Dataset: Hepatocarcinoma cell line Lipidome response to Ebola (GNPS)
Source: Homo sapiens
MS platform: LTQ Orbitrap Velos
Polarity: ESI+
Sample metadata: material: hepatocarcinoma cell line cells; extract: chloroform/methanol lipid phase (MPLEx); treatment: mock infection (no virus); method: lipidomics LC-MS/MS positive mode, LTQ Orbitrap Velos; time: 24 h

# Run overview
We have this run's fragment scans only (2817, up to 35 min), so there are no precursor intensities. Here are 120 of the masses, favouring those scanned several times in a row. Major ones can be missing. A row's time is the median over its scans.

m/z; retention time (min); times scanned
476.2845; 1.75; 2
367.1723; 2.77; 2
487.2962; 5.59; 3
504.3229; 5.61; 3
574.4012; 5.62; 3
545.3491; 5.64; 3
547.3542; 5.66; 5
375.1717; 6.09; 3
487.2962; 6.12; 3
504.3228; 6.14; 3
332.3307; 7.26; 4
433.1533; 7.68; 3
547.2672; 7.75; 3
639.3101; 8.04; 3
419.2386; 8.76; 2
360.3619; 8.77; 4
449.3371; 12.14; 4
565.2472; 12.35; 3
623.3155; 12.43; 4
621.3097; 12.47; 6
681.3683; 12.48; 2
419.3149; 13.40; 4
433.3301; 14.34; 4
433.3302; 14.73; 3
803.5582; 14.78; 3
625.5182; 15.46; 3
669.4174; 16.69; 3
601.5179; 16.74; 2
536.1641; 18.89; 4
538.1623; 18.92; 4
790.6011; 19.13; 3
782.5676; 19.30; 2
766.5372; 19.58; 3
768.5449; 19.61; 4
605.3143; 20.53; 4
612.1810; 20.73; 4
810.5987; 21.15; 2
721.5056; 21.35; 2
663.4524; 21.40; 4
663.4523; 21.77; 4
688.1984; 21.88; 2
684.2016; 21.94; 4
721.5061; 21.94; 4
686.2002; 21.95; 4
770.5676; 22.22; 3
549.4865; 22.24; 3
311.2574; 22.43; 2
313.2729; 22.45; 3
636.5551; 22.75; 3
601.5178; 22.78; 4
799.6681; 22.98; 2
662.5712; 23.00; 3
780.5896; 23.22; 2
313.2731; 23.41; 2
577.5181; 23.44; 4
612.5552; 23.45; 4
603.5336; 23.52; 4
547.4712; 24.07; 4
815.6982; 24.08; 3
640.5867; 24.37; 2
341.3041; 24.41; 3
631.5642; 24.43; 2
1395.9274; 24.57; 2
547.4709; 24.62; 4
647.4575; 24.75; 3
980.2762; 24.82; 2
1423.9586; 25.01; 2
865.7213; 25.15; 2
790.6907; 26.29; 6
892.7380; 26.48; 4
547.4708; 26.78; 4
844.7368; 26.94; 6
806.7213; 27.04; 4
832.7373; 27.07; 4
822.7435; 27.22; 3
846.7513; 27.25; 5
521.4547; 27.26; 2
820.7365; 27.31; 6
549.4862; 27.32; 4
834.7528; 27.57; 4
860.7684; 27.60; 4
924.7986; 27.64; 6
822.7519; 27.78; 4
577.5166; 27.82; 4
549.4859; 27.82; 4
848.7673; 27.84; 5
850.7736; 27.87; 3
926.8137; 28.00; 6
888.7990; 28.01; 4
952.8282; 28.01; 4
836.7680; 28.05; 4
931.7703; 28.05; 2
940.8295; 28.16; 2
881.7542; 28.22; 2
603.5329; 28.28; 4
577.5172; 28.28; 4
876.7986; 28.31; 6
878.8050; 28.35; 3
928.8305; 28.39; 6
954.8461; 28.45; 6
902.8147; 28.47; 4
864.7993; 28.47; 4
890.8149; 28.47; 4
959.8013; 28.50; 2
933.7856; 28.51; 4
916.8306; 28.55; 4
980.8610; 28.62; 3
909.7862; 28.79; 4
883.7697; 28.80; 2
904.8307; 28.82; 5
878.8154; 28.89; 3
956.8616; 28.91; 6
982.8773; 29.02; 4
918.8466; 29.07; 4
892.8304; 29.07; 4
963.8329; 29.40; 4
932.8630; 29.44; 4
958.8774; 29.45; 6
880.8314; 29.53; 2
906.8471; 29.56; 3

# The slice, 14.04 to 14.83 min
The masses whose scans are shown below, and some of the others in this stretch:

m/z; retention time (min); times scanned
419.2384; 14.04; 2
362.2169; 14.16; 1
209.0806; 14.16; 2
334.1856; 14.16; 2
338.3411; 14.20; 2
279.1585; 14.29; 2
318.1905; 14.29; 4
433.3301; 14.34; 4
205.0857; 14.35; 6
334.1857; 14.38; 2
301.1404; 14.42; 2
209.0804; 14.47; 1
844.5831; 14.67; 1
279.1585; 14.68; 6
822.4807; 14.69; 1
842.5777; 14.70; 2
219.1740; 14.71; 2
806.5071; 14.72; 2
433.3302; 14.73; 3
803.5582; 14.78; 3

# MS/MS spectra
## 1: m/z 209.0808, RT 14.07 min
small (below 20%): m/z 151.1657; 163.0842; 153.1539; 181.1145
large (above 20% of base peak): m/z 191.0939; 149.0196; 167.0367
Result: Tentative composition C11H13O4+. Some main peaks are unassigned, so the spectrum may be mixed.

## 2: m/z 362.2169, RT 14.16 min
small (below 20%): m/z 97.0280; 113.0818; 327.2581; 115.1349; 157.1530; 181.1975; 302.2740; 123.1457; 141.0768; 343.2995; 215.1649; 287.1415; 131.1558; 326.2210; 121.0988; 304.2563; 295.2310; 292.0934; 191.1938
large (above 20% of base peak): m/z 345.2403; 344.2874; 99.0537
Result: Tentative composition C17H32NO7+. This scan alone may not settle the call. Some main peaks are unassigned, so the spectrum may be mixed.

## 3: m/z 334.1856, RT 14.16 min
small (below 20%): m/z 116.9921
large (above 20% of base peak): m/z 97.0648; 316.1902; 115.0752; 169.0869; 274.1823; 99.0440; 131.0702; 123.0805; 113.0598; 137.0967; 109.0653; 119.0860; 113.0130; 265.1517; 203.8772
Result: Tentative composition C15H28NO7+. This spectrum alone may not be enough to confirm it. (p = 0.82).
Annotated peaks: 97.0648: C6H9O+; 99.0440: C5H7O2+; 109.0653: C7H9O+; 113.0598: C6H9O2+; 115.0752: C6H11O2+; 119.0860: C9H11+; 123.0805: C8H11O+; 131.0702: C6H11O3+; 137.0967: C9H13O+

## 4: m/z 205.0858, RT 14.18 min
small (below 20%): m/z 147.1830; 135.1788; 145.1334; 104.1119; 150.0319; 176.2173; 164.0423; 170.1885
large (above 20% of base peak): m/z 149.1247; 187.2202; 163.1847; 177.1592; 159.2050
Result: Tentative composition C12H13O3+. This scan alone may not settle the call. Some main peaks are unassigned, so the spectrum may be mixed.

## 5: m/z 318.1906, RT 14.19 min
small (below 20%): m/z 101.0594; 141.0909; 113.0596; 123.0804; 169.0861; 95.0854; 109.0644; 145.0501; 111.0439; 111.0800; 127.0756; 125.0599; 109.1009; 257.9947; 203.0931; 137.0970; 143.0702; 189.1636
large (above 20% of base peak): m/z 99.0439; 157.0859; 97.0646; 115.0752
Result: Likely formula C15H24O6 ([M+NH4]+, ion C15H28NO6+). (p = 0.87).
Candidates for C15H24O6 [M+NH4]+, with the chance of each: CC=COC1C(C2COC(C)(C)O2)OC2OC(C)(C)OC21, p=0.11; something else, p=0.89
Annotated peaks: 95.0854: C7H11+; 97.0646: C6H9O+; 99.0439: C5H7O2+; 101.0594: C5H9O2+; 109.0644: C7H9O+; 109.1009: C8H13+; 111.0439: C6H7O2+; 111.0800: C7H11O+; 113.0596: C6H9O2+; 115.0752: C6H11O2+; 123.0804: C8H11O+; 125.0599: C7H9O2+; 127.0756: C7H11O2+; 141.0909: C8H13O2+; 145.0501: C6H9O4+; 157.0859: C8H13O3+; 169.0861: C9H13O3+

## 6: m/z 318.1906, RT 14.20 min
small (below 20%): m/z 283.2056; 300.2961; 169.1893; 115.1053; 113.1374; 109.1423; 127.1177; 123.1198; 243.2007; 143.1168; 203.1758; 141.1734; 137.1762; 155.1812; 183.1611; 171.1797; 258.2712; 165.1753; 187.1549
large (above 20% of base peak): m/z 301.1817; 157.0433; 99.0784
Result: Ion formula C15H28NO6+; adduct and structure open. This scan alone may not settle the call. Some main peaks are unassigned, so the spectrum may be mixed.

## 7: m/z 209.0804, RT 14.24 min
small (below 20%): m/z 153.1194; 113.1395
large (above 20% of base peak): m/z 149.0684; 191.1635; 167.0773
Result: Ion formula C11H13O4+; adduct and structure open. This scan alone may not settle the call. Some main peaks are unassigned, so the spectrum may be mixed.

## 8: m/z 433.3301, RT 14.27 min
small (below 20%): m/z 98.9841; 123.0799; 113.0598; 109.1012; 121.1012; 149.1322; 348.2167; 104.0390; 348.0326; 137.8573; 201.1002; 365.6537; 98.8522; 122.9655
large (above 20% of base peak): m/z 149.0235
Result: Tentative composition C27H45O4+. (p = 0.87).
Annotated peaks: 109.1012: C8H13+; 113.0598: C6H9O2+; 121.1012: C9H13+; 123.0799: C8H11O+; 149.0235: C8H5O3+

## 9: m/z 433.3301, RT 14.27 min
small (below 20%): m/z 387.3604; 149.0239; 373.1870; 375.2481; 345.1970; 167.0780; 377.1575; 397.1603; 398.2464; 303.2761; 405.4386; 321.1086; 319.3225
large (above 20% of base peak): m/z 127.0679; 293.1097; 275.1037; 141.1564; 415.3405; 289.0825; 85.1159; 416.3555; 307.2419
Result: Tentative composition C27H45O4+. This scan alone may not settle the call. Some main peaks are unassigned, so the spectrum may be mixed.

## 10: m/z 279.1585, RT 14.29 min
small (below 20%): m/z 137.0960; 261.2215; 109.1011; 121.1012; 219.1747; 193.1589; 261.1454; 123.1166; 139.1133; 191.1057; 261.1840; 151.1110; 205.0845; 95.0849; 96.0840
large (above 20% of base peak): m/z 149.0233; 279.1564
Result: Likely formula C16H22O4 ([M+H]+, ion C16H23O4+). (p = 0.94). Likely class: Benzene and substituted derivatives.
Annotated peaks: 109.1011: C8H13+; 121.1012: C9H13+; 123.1166: C9H15+; 137.0960: C9H13O+; 149.0233: C8H5O3+; 151.1110: C10H15O+; 191.1057: C12H15O2+ loss of C4H8O2; 193.1589: C13H21O+ loss of C3H2O3; 279.1564: C16H23O4+ precursor

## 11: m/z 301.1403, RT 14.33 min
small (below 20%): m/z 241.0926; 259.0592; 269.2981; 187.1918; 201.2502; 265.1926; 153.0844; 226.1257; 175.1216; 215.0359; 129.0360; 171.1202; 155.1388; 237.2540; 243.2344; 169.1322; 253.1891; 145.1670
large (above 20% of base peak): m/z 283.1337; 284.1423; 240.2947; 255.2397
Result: Tentative composition C16H22NaO4+.

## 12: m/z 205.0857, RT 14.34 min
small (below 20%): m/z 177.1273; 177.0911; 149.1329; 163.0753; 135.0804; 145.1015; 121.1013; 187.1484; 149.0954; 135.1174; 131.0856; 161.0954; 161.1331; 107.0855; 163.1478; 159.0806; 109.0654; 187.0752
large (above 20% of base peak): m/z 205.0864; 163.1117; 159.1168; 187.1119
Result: Tentative composition C12H13O3+. This scan alone may not settle the call.

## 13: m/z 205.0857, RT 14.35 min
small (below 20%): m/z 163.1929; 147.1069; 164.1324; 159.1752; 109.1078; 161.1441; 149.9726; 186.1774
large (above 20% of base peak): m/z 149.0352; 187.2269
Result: Tentative composition C12H13O3+. This scan alone may not settle the call. Some main peaks are unassigned, so the spectrum may be mixed.

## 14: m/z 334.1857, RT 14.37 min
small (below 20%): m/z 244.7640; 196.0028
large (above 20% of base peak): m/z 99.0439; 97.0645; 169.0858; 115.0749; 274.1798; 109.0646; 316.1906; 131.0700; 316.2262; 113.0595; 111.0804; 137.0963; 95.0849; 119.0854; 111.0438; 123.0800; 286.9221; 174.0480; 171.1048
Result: Tentative composition C15H28NO7+. This spectrum alone may not be enough to confirm it. (p = 0.78).
Annotated peaks: 95.0849: C7H11+; 97.0645: C6H9O+; 99.0439: C5H7O2+; 109.0646: C7H9O+; 111.0438: C6H7O2+; 111.0804: C7H11O+; 113.0595: C6H9O2+; 115.0749: C6H11O2+; 119.0854: C9H11+; 123.0800: C8H11O+; 131.0700: C6H11O3+; 137.0963: C9H13O+; 169.0858: C9H13O3+; 171.1048: C12H13N+•

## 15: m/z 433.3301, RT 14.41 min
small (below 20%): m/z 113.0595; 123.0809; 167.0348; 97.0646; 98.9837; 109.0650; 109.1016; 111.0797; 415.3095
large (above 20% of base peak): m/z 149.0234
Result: Tentative composition C27H45O4+. (p = 0.87).
Annotated peaks: 113.0595: C6H9O2+; 149.0234: C8H5O3+

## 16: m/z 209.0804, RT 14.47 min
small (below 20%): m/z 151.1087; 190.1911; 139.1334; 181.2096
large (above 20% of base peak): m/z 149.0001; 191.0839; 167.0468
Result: Tentative composition C11H13O4+. This scan alone may not settle the call. Some main peaks are unassigned, so the spectrum may be mixed.

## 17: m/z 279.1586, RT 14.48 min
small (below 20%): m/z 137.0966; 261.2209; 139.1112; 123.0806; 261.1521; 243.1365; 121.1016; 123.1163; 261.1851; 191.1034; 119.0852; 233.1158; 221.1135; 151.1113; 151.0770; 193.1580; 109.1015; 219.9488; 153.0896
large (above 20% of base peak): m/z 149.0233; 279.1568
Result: Likely formula C16H22O4 ([M+H]+, ion C16H23O4+). (p = 0.85). Likely class: Benzene and substituted derivatives.
Candidates for C16H22O4 [M+H]+, with the chance of each: Dibutyl phthalate, CCCCOC(=O)c1ccccc1C(=O)OCCCC, p=0.09; Diisobutyl phthalate, CC(C)COC(=O)c1ccccc1C(=O)OCC(C)C, p=0.05; Octyl hydrogen phthalate, CCCCCCCCOC(=O)c1ccccc1C(=O)O, p=0.04; something else, p=0.82
Annotated peaks: 121.1016: C9H13+; 123.0806: C8H11O+; 123.1163: C9H15+; 137.0966: C9H13O+; 139.1112: C9H15O+; 149.0233: C8H5O3+; 279.1568: C16H23O4+ precursor

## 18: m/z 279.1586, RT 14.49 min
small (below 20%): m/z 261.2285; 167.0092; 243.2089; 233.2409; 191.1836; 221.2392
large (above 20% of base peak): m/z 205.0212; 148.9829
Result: Ion formula C16H23O4+; adduct and structure open. This scan alone may not settle the call. Some main peaks are unassigned, so the spectrum may be mixed.

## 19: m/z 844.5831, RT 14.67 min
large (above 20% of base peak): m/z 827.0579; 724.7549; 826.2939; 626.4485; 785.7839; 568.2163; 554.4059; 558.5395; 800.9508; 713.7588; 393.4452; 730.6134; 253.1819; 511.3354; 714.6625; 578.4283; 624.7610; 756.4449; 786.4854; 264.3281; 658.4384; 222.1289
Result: Tentative composition C49H83NO8P+.

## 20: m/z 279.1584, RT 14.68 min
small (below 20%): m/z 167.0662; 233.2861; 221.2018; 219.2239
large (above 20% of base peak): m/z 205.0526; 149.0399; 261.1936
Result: Tentative composition C16H23O4+. This scan alone may not settle the call. Some main peaks are unassigned, so the spectrum may be mixed.

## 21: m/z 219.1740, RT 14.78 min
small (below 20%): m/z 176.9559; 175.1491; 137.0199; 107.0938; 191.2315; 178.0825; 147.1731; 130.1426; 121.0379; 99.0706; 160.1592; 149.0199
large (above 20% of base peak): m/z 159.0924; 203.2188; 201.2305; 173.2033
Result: Tentative composition C15H23O+. This scan alone may not settle the call. Some main peaks are unassigned, so the spectrum may be mixed.

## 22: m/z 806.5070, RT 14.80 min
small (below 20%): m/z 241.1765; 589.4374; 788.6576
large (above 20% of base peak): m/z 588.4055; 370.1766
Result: Likely formula C48H69N3O6 ([M+Na]+, ion C48H69N3NaO6+). (p = 0.75). Likely class: Benzene and substituted derivatives. This scan alone may not settle the call.
Annotated peaks: 588.4055: C38H54NO4+

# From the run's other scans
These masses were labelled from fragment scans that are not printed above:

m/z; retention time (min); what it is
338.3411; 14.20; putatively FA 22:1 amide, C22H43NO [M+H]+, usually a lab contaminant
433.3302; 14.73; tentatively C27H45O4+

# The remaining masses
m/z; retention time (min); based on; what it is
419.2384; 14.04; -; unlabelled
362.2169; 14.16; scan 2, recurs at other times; tentatively C17H32NO7+ (the spectrum may be mixed) (perhaps background, or a peak's tail)
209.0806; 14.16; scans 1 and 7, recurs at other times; tentatively C11H13O4+ (the spectrum may be mixed) (perhaps background, or a peak's tail)
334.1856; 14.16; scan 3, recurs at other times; tentatively C15H28NO7+ (perhaps background, or a peak's tail)
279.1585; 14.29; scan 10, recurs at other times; probably C16H22O4 [M+H]+ (perhaps background, or a peak's tail)
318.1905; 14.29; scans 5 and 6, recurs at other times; probably C15H24O6 [M+NH4]+ (perhaps background, or a peak's tail)
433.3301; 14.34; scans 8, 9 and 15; tentatively C27H45O4+
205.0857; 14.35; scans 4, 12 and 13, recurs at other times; tentatively C12H13O3+ (the spectrum may be mixed) (perhaps background, or a peak's tail)
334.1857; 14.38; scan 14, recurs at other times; tentatively C15H28NO7+ (perhaps background, or a peak's tail)
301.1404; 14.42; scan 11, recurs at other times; tentatively C16H22NaO4+ (perhaps background, or a peak's tail)
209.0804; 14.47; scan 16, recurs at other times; tentatively C11H13O4+ (the spectrum may be mixed) (perhaps background, or a peak's tail)
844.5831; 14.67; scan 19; tentatively C49H83NO8P+
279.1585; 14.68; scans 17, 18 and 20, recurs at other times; probably C16H22O4 [M+H]+ (perhaps background, or a peak's tail)
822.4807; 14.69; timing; probably [M+K]+ of the molecule that gives 806.5071 (C48H69N3O6)
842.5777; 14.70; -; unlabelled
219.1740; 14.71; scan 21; tentatively C15H23O+ (the spectrum may be mixed)
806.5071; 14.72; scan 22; probably C48H69N3O6 [M+Na]+
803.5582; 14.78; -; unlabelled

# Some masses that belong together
- At 14.72 min, 2 masses probably come from one molecule, C48H69N3O6: 806.5071 [M+Na]+ and 822.4807 [M+K]+.